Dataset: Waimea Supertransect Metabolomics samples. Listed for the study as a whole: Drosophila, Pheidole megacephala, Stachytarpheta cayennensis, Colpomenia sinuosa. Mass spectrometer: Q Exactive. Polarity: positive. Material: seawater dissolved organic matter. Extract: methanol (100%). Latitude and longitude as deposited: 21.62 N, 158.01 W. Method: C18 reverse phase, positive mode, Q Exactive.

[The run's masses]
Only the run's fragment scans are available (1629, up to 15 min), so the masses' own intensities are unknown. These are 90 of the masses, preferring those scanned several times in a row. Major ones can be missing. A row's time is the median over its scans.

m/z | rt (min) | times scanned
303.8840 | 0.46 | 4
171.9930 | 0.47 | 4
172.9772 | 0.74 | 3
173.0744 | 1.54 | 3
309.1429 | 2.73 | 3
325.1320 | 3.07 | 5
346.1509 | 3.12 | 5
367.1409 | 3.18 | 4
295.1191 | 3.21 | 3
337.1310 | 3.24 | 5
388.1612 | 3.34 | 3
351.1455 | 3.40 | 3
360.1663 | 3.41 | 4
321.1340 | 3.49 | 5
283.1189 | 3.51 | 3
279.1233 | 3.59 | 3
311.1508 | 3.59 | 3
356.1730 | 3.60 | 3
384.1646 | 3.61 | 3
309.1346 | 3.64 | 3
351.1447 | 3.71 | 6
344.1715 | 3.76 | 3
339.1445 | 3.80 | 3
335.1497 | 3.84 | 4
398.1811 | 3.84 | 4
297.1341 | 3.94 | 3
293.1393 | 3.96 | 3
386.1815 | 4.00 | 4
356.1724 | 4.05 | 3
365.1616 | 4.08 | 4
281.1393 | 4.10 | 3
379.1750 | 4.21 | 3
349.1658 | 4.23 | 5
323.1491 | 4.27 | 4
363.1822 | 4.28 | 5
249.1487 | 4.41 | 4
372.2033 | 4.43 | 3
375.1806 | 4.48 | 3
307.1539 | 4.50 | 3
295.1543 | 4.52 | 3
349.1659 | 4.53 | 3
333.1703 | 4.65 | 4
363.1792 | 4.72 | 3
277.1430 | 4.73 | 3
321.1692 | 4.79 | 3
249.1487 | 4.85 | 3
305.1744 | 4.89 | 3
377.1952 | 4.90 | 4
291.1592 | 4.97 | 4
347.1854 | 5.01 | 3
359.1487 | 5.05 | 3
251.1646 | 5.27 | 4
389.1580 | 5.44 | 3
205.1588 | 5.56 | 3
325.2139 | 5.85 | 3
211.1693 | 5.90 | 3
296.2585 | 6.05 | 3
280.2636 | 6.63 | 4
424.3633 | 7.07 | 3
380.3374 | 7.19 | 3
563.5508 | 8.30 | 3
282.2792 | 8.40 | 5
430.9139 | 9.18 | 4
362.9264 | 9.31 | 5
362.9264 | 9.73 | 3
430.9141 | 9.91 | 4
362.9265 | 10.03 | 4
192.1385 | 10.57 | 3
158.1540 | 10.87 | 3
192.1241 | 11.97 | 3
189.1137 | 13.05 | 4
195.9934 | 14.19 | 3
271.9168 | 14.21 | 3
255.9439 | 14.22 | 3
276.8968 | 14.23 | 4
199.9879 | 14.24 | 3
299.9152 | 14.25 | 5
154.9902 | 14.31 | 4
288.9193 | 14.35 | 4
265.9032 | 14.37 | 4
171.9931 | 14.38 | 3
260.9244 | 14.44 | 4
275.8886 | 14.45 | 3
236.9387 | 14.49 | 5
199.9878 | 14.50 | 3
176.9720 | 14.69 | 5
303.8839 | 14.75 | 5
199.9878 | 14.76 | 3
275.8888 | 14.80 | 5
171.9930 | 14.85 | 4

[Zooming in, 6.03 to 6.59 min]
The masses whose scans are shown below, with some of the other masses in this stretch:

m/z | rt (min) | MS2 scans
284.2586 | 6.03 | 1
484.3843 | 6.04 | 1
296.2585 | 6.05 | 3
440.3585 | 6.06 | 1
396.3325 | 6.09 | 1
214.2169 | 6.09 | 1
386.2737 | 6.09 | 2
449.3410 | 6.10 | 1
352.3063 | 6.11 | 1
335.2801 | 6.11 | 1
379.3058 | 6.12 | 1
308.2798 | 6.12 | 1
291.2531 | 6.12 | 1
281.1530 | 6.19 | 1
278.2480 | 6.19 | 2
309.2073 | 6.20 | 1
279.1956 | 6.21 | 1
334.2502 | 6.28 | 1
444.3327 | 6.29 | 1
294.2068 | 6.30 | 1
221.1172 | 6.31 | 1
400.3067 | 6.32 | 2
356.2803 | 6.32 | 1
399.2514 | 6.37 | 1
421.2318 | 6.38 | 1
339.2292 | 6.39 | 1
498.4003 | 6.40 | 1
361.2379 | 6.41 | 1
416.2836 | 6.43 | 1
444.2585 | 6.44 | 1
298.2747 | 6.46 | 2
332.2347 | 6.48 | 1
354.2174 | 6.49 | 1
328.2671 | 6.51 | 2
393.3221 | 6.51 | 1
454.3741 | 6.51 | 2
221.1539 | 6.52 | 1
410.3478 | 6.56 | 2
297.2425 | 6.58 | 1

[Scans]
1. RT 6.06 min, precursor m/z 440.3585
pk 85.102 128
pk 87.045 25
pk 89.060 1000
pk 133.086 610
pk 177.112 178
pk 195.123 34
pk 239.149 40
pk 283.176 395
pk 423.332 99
[M+NH4]+ of C22H46O7; a weak lead is CCCCCCCCCCOCCOCCOCCOCCOCCOCCO or something close to it. Class: Organooxygen compounds.
Possible structures for C22H46O7 [M+NH4]+ (probability): CCCCCCCCCCOCCOCCOCCOCCOCCOCCO: 45% | CC(C)CCCCCCCOCCOCCOCCOCCOCCOCCO: 6% | something else: 49%
Annotated peaks: 85.102: C6H13+ | 89.060: C4H9O2+ | 133.086: C6H13O3+ | 177.112: C8H17O4+ | 239.149: C10H23O6+ | 283.176: C12H27O7+ (C10H23N lost) | 423.332: C22H47O7+ (NH3 lost)

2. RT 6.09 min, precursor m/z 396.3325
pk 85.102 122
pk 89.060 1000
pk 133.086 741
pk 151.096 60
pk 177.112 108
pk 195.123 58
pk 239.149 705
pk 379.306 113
[M+NH4]+ of C20H42O6; a weak lead is 2-[2-[2-[2-(2-decoxyethoxy)ethoxy]ethoxy]ethoxy]ethanol, CCCCCCCCCCOCCOCCOCCOCCOCCO or something close to it. Class: Organooxygen compounds.
Annotated peaks: 85.102: C6H13+ | 89.060: C4H9O2+ | 133.086: C6H13O3+ | 151.096: C6H15O4+ | 177.112: C8H17O4+ | 195.123: C8H19O5+ | 239.149: C10H23O6+ (C10H23N lost) | 379.306: C20H43O6+ (NH3 lost)

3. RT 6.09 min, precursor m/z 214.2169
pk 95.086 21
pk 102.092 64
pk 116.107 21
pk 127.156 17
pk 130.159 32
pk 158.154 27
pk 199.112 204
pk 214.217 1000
Likely formula C13H27NO ([M+H]+, ion C13H28NO+).

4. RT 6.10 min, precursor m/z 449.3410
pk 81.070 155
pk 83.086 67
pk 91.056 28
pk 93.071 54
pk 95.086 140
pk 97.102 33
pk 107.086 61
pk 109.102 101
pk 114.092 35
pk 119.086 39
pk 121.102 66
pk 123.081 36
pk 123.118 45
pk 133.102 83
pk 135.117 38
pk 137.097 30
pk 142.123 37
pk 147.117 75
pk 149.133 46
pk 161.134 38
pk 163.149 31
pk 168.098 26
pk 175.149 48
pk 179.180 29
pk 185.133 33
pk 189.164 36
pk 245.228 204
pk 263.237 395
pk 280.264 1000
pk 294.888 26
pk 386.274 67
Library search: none. No formula scored well. Small ions: 147.117 C11H15+, 133.102 C10H13+, 121.102 C9H13+, 109.102 C8H13+, 107.086 C8H11+, 95.086 C7H11+, 93.071 C7H9+, 83.086 C6H11+, 81.070 C6H9+.

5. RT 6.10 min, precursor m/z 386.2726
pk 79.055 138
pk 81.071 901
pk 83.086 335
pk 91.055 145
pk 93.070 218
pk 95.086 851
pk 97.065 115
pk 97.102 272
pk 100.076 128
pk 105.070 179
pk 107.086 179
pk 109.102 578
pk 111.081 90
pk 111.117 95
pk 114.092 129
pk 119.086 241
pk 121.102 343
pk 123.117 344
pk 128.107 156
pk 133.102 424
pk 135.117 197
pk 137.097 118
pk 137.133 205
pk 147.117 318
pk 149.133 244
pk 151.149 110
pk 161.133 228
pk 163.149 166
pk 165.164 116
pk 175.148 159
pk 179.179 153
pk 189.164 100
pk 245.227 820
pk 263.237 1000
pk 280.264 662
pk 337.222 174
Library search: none. Ranked ion formulas (unconfirmed): C21H40NO3S+ 0.83. Top candidate: [M+H]+ of C21H39NO3S. Assuming C21H40NO3S+: assigned ions: 280.264 C18H34NO+, 263.237 C18H31O+, 245.227 C18H29+, 189.164 C14H21+, 179.179 C13H23+, 175.148 C13H19+, 165.164 C12H21+, 163.149 C12H19+, 161.133 C12H17+, 151.149 C11H19+, 149.133 C11H17+, 147.117 C11H15+, 137.133 C10H17+, 137.097 C9H13O+, 135.117 C10H15+, 133.102 C10H13+, 128.107 C7H14NO+, 123.117 C9H15+, 121.102 C9H13+, 119.086 C9H11+, 114.092 C6H12NO+, 111.117 C8H15+, 111.081 C7H11O+, 109.102 C8H13+, 107.086 C8H11+, 105.070 C8H9+, 100.076 C5H10NO+, 97.102 C7H13+, 97.065 C6H9O+, 95.086 C7H11+, 93.070 C7H9+, 91.055 C7H7+, 83.086 C6H11+, 81.071 C6H9+, 79.055 C6H7+.

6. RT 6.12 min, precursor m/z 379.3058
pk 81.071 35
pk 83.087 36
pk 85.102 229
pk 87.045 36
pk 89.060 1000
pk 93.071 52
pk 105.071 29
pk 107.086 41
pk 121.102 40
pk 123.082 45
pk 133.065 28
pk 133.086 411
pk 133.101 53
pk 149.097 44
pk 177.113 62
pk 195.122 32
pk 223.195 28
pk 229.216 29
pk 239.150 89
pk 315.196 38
Comes out with scan 2, and together they fit one molecule, C20H42O6, as [M+NH4]+ there and [M+H]+ here. [M+H]+ of C20H42O6; a weak lead is 2-[2-[2-[2-(2-decoxyethoxy)ethoxy]ethoxy]ethoxy]ethanol, CCCCCCCCCCOCCOCCOCCOCCOCCO or something close to it. Class: Organooxygen compounds.
Annotated peaks: 85.102: C6H13+ | 89.060: C4H9O2+ | 93.071: C7H9+ | 107.086: C8H11+ | 121.102: C9H13+ | 123.082: C8H11O+ | 133.086: C6H13O3+ | 133.101: C10H13+ | 149.097: C10H13O+ | 177.113: C8H17O4+ | 239.150: C10H23O6+ (C10H20 lost)

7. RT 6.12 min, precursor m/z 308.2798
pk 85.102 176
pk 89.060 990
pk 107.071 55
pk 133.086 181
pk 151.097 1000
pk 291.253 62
[M+NH4]+ of C16H34O4; a weak lead is 2-[2-(2-decoxyethoxy)ethoxy]ethanol, CCCCCCCCCCOCCOCCOCCO or something close to it. Class: Organooxygen compounds.
Annotated peaks: 85.102: C6H13+ | 107.071: C4H11O3+ | 151.097: C6H15O4+ (C10H23N lost) | 291.253: C16H35O4+ (NH3 lost)

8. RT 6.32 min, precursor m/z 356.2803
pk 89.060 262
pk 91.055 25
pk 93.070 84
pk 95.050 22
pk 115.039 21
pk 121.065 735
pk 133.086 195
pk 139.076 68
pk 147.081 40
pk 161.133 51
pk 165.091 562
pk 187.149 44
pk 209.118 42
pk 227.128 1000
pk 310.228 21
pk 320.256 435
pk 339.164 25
[M+NH4]+ of C20H34O4; best candidate, uncertain: CC(C)(C)CC(C)(C)c1ccc(OCCOCCOCCO)cc1.
Possible structures for C20H34O4 [M+NH4]+ (probability): CC(C)(C)CC(C)(C)c1ccc(OCCOCCOCCO)cc1: 62% | CCCCCC(C)(C)c1ccc(OCCOCCOCCO)cc1: 6% | something else: 32%
Annotated peaks: 93.070: C7H9+ | 121.065: C8H9O+ | 139.076: C8H11O2+ | 147.081: C10H11O+ | 161.133: C12H17+ | 165.091: C10H13O2+ | 187.149: C14H19+ | 227.128: C12H19O4+ (C8H19N lost)

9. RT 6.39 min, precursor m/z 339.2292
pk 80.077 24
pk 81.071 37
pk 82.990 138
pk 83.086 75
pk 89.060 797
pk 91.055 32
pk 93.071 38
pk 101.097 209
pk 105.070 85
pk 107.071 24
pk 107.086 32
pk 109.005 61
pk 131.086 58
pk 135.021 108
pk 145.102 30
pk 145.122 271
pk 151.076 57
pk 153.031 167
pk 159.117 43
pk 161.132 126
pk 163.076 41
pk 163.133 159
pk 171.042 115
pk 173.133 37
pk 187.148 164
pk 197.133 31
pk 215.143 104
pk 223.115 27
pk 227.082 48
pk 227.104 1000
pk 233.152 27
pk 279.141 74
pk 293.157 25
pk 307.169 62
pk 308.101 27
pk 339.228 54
Ion formula probably C16H36O5P+. Class: Organooxygen compounds.
Annotated peaks: 82.990: H4O3P+ | 83.086: C6H11+ | 89.060: C4H9O2+ | 101.097: C6H13O+ | 105.070: C8H9+ | 109.005: C2H6O3P+ | 131.086: C10H11+ | 135.021: C4H8O3P+ | 145.122: C8H17O2+ (C8H19O3P lost) | 151.076: C9H11O2+ | 153.031: C4H10O4P+ (C12H26O lost) | 159.117: C12H15+ | 161.132: C12H17+ | 171.042: C4H12O5P+ (C12H24 lost) | 187.148: C14H19+ | 227.104: C8H20O5P+ (C8H16 lost) | 339.228: precursor

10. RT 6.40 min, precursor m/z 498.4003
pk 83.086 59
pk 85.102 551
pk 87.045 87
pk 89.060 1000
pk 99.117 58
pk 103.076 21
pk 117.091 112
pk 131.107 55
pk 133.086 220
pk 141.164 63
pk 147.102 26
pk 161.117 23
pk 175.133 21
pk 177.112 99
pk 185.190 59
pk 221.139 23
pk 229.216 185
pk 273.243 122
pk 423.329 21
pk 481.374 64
[M+NH4]+ of C25H52O8; a weak lead is CCCCCCCCCCCOCCOCCOCCOCCOCCOCCOCCO or something close to it.
Annotated peaks: 83.086: C6H11+ | 85.102: C6H13+ | 87.045: C4H7O2+ | 89.060: C4H9O2+ | 99.117: C7H15+ | 117.091: C6H13O2+ | 131.107: C7H15O2+ | 133.086: C6H13O3+ | 141.164: C10H21+ | 177.112: C8H17O4+ | 185.190: C12H25O+ | 229.216: C14H29O2+ | 273.243: C16H33O3+ | 481.374: C25H53O8+ (NH3 lost)

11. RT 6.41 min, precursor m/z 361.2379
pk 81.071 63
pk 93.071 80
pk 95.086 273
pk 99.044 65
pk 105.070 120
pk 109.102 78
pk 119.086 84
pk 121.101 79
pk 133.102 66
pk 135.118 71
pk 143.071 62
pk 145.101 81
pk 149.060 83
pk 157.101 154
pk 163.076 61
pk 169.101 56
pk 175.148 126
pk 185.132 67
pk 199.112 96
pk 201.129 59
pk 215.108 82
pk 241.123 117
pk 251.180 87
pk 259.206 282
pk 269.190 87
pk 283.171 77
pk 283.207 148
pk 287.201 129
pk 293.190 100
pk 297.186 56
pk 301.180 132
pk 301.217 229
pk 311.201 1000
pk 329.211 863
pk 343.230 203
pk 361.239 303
Composition C22H33O4+; not identified further.
Annotated peaks: 81.071: C6H9+ | 93.071: C7H9+ | 95.086: C7H11+ | 99.044: C5H7O2+ | 105.070: C8H9+ | 109.102: C8H13+ | 119.086: C9H11+ | 121.101: C9H13+ | 133.102: C10H13+ | 135.118: C10H15+ | 143.071: C7H11O3+ | 145.101: C11H13+ | 149.060: C9H9O2+ | 157.101: C12H13+ | 163.076: C10H11O2+ (C12H22O2 lost) | 169.101: C13H13+ (C9H20O4 lost) | 175.148: C13H19+ (C9H14O4 lost) | 185.132: C14H17+ (C8H16O4 lost) | 199.112: C14H15O+ (C8H18O3 lost) | 201.129: C14H17O+ (C8H16O3 lost) | 215.108: C14H15O2+ (C8H18O2 lost) | 251.180: C19H23+ | 259.206: C18H27O+ (C4H6O3 lost) | 269.190: C19H25O+ (C3H8O3 lost) | 283.171: C19H23O2+ | 283.207: C20H27O+ (C2H6O3 lost) | 287.201: C19H27O2+ (C3H6O2 lost) | 293.190: C21H25O+ | 297.186: C20H25O2+ | 301.180: C19H25O3+ (C3H8O lost) | 301.217: C20H29O2+ (C2H4O2 lost) | 311.201: C21H27O2+ | 329.211: C21H29O3+ (CH4O lost) | 343.230: C22H31O3+ (H2O lost) | 361.239: precursor

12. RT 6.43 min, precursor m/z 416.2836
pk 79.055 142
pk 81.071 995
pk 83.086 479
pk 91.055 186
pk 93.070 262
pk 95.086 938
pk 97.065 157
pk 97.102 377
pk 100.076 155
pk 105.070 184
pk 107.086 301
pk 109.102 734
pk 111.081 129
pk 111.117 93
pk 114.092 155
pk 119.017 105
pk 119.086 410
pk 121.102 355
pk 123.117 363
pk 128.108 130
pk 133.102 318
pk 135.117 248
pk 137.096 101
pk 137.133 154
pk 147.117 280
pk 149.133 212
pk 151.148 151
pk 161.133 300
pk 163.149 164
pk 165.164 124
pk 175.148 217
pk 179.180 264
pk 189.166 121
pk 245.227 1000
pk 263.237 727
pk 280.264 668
Likely formula C22H41NO4S ([M+H]+, ion C22H42NO4S+).
Annotated peaks: 79.055: C6H7+ | 81.071: C6H9+ | 83.086: C6H11+ | 91.055: C7H7+ | 93.070: C7H9+ | 95.086: C7H11+ | 97.065: C6H9O+ | 97.102: C7H13+ | 100.076: C5H10NO+ | 105.070: C8H9+ | 107.086: C8H11+ | 109.102: C8H13+ | 111.081: C7H11O+ | 111.117: C8H15+ | 114.092: C6H12NO+ | 119.017: C4H7O2S+ | 119.086: C9H11+ | 121.102: C9H13+ | 123.117: C9H15+ | 128.108: C7H14NO+ | 133.102: C10H13+ | 135.117: C10H15+ | 137.096: C9H13O+ | 137.133: C10H17+ | 147.117: C11H15+ | 149.133: C11H17+ | 151.148: C11H19+ | 161.133: C12H17+ | 163.149: C12H19+ | 165.164: C12H21+ | 175.148: C13H19+ | 179.180: C13H23+ | 245.227: C18H29+ | 263.237: C18H31O+ (C4H11NO3S lost) | 280.264: C18H34NO+ (C4H8O3S lost)

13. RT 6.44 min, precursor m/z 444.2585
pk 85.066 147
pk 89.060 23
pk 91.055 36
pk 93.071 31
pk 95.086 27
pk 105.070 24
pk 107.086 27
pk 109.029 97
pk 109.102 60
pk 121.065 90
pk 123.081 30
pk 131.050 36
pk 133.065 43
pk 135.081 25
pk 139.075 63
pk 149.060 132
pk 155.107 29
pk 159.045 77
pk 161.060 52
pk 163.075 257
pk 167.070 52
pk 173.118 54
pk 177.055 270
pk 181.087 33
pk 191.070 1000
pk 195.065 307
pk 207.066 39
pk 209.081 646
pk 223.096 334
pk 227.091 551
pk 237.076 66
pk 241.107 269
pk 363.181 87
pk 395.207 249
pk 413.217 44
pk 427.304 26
Likely formula C22H34O8 ([M+NH4]+, ion C22H38NO8+).
Annotated peaks: 85.066: C5H9O+ | 109.029: C6H5O2+ | 109.102: C8H13+ | 121.065: C8H9O+ | 133.065: C9H9O+ | 139.075: C8H11O2+ | 149.060: C9H9O2+ | 159.045: C10H7O2+ | 161.060: C10H9O2+ | 163.075: C10H11O2+ | 167.070: C9H11O3+ | 173.118: C9H17O3+ | 177.055: C10H9O3+ | 191.070: C11H11O3+ | 195.065: C10H11O4+ | 209.081: C11H13O4+ | 223.096: C12H15O4+ | 227.091: C11H15O5+ | 237.076: C12H13O5+ | 241.107: C12H17O5+ | 363.181: C20H27O6+ | 395.207: C21H31O7+ | 413.217: C21H33O8+ (CH5N lost)

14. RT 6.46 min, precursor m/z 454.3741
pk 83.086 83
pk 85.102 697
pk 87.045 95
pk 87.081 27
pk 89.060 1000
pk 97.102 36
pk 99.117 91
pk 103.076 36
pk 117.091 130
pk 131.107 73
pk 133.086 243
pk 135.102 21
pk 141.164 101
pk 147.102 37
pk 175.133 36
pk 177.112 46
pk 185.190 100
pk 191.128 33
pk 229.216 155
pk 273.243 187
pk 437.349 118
[M+NH4]+ of C23H48O7; a weak lead is CCCCCCCCCCCOCCOCCOCCOCCOCCOCCO or something close to it. Class: Organooxygen compounds.
Annotated peaks: 83.086: C6H11+ | 85.102: C6H13+ | 87.045: C4H7O2+ | 89.060: C4H9O2+ | 99.117: C7H15+ | 117.091: C6H13O2+ | 131.107: C7H15O2+ | 133.086: C6H13O3+ | 141.164: C10H21+ | 177.112: C8H17O4+ | 185.190: C12H25O+ | 229.216: C14H29O2+ | 437.349: C23H49O7+ (NH3 lost)

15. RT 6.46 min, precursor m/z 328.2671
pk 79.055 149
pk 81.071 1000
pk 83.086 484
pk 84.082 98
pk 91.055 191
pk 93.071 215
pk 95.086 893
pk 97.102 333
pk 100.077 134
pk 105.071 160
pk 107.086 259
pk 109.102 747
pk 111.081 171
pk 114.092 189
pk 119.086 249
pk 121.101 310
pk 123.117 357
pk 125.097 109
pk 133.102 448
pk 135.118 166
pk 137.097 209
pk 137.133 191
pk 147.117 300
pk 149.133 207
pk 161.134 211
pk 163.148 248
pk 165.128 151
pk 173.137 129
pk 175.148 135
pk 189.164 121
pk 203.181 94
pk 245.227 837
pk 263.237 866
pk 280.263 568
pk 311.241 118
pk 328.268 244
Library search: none. Ranked ion formulas (unconfirmed): C19H38NOS+ 0.45. Precursor loses NH3 to 311.241, CH4S to 280.263. Small ions: 137.133 C10H17+, 125.097 C8H13O+, 123.117 C9H15+, 121.101 C9H13+, 119.086 C9H11+, 114.092 C6H12NO+, 111.081 C7H11O+, 109.102 C8H13+, 107.086 C8H11+, 105.071 C8H9+, 100.077 C5H10NO+, 97.102 C7H13+, 95.086 C7H11+, 93.071 C7H9+, 91.055 C7H7+, 84.082 C5H10N+, 83.086 C6H11+, 81.071 C6H9+, 79.055 C6H7+.

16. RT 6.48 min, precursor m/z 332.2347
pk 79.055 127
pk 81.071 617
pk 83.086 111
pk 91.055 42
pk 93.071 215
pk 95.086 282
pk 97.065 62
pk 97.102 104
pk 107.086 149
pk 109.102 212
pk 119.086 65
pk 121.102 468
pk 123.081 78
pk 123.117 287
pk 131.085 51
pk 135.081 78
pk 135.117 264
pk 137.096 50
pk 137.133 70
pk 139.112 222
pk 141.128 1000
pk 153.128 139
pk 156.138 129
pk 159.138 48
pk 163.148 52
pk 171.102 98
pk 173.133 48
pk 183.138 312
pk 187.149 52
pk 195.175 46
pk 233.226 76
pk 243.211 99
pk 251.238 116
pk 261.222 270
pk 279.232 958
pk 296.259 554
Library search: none. No formula scored well. Precursor loses HCl to 296.259. Small ions: 163.148 C12H19+, 137.133 C10H17+, 135.117 C10H15+, 131.085 C10H11+, 123.117 C9H15+, 123.081 C8H11O+, 121.102 C9H13+, 119.086 C9H11+, 109.102 C8H13+, 107.086 C8H11+, 97.102 C7H13+, 97.065 C6H9O+, 95.086 C7H11+, 93.071 C7H9+, 83.086 C6H11+, 81.071 C6H9+, 79.055 C6H7+.

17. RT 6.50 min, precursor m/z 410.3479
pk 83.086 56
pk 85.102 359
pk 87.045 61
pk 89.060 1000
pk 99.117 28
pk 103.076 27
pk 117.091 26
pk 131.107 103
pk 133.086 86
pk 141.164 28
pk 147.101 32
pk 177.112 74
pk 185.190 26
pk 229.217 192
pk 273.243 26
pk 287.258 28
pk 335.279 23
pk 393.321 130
[M+NH4]+ of C21H44O6; a weak lead is 2-[2-[2-[2-(2-undecoxyethoxy)ethoxy]ethoxy]ethoxy]ethanol, CCCCCCCCCCCOCCOCCOCCOCCOCCO or something close to it. Class: Organooxygen compounds.
Annotated peaks: 83.086: C6H11+ | 85.102: C6H13+ | 87.045: C4H7O2+ | 131.107: C7H15O2+ | 393.321: C21H45O6+ (NH3 lost)

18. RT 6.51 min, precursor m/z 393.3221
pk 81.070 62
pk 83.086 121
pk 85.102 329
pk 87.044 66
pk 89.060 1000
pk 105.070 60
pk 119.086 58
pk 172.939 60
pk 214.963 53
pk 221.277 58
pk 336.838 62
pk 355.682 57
Appears at about the same time as scan 17, and the two masses fit one molecule, C21H44O6, as [M+NH4]+ there and [M+H]+ here. That would make the ion C21H45O6+.
Possible structures for C21H44O6 [M+H]+ (probability): 2-[2-[2-[2-(2-undecoxyethoxy)ethoxy]ethoxy]ethoxy]ethanol, CCCCCCCCCCCOCCOCCOCCOCCOCCO: 45% | CCCCCCCCCCCCOCC(O)COCCOCCOCCO: 6% | 3-[2-[2-(2-dodecoxyethoxy)ethoxy]ethoxy]propane-1,2-diol, CCCCCCCCCCCCOCCOCCOCCOCC(O)CO: 5% | something else: 44%
Annotated peaks: 81.070: C6H9+ | 83.086: C6H11+ | 85.102: C6H13+ | 87.044: C4H7O2+ | 105.070: C8H9+ | 119.086: C9H11+

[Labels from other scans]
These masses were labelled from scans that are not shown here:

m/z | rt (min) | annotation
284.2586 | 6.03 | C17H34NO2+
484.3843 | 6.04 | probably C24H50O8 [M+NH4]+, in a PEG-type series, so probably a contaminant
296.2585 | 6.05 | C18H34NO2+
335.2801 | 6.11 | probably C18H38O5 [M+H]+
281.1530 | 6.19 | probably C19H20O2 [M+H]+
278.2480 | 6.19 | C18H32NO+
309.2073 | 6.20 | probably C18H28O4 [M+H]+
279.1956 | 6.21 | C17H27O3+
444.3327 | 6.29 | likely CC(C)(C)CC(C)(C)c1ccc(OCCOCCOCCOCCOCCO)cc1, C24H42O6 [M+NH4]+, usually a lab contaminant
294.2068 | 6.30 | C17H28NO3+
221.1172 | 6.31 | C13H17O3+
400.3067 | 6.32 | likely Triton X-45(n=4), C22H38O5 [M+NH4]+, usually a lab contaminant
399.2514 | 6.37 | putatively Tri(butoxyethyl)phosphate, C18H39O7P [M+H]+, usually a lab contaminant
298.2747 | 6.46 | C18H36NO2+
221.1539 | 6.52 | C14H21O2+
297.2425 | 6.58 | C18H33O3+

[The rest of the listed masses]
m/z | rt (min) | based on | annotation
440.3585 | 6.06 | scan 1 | tentatively CCCCCCCCCCOCCOCCOCCOCCOCCOCCO or an isomer, C22H46O7 [M+NH4]+, usually a lab contaminant
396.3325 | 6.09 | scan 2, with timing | probably [M+NH4]+ of the molecule that gives 379.3058 (C20H42O6), usually a lab contaminant
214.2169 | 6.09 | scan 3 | probably C13H27NO [M+H]+
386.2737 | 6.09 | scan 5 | not assigned
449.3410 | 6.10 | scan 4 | not assigned
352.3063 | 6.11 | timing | probably [M+NH4]+ of the molecule that gives 335.2801 (C18H38O5)
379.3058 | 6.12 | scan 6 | tentatively 2-[2-[2-[2-(2-decoxyethoxy)ethoxy]ethoxy]ethoxy]ethanol or an isomer, C20H42O6 [M+H]+, usually a lab contaminant
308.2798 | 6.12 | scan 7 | tentatively 2-[2-(2-decoxyethoxy)ethoxy]ethanol or an isomer, C16H34O4 [M+NH4]+, usually a lab contaminant
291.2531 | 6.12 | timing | probably [M+H]+ of the molecule that gives 308.2798 (tentatively 2-[2-(2-decoxyethoxy)ethoxy]ethanol or an isomer), usually a lab contaminant
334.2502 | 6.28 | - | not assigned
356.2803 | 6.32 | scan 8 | tentatively CC(C)(C)CC(C)(C)c1ccc(OCCOCCOCCO)cc1, C20H34O4 [M+NH4]+, usually a lab contaminant
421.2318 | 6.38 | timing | probably [M+Na]+ of the molecule that gives 399.2514 (putatively Tri(butoxyethyl)phosphate), usually a lab contaminant
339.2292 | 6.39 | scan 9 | tentatively C16H36O5P+
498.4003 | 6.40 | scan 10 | tentatively CCCCCCCCCCCOCCOCCOCCOCCOCCOCCOCCO or an isomer, C25H52O8 [M+NH4]+, usually a lab contaminant
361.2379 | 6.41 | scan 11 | C22H33O4+
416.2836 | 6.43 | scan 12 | probably C22H41NO4S [M+H]+
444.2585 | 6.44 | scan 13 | probably C22H34O8 [M+NH4]+
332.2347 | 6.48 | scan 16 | not assigned
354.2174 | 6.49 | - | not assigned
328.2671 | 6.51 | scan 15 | not assigned
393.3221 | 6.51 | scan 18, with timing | probably [M+H]+ of the molecule that gives 410.3478 (C21H44O6), usually a lab contaminant
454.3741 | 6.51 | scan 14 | tentatively CCCCCCCCCCCOCCOCCOCCOCCOCCOCCO or an isomer, C23H48O7 [M+NH4]+, usually a lab contaminant
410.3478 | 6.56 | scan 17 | tentatively 2-[2-[2-[2-(2-undecoxyethoxy)ethoxy]ethoxy]ethoxy]ethanol or an isomer, C21H44O6 [M+NH4]+, usually a lab contaminant

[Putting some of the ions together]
- At 6.11 min, 2 masses probably come from one molecule, C18H38O5: 335.2801 [M+H]+ and 352.3063 [M+NH4]+.
- At 6.12 min, 2 masses probably come from one molecule, tentatively 2-[2-[2-[2-(2-decoxyethoxy)ethoxy]ethoxy]ethoxy]ethanol or an isomer (C20H42O6), usually a lab contaminant: 379.3058 [M+H]+ and 396.3325 [M+NH4]+.
- At 6.12 min, 2 masses probably come from one molecule, tentatively 2-[2-(2-decoxyethoxy)ethoxy]ethanol or an isomer (C16H34O4), usually a lab contaminant: 308.2798 [M+NH4]+ and 291.2531 [M+H]+.
- At 6.37 min, 2 masses probably come from one molecule, putatively Tri(butoxyethyl)phosphate (C18H39O7P), usually a lab contaminant: 399.2514 [M+H]+ and 421.2318 [M+Na]+.
- At 6.56 min, 2 masses probably come from one molecule, tentatively 2-[2-[2-[2-(2-undecoxyethoxy)ethoxy]ethoxy]ethoxy]ethanol or an isomer (C21H44O6), usually a lab contaminant: 410.3478 [M+NH4]+ and 393.3221 [M+H]+.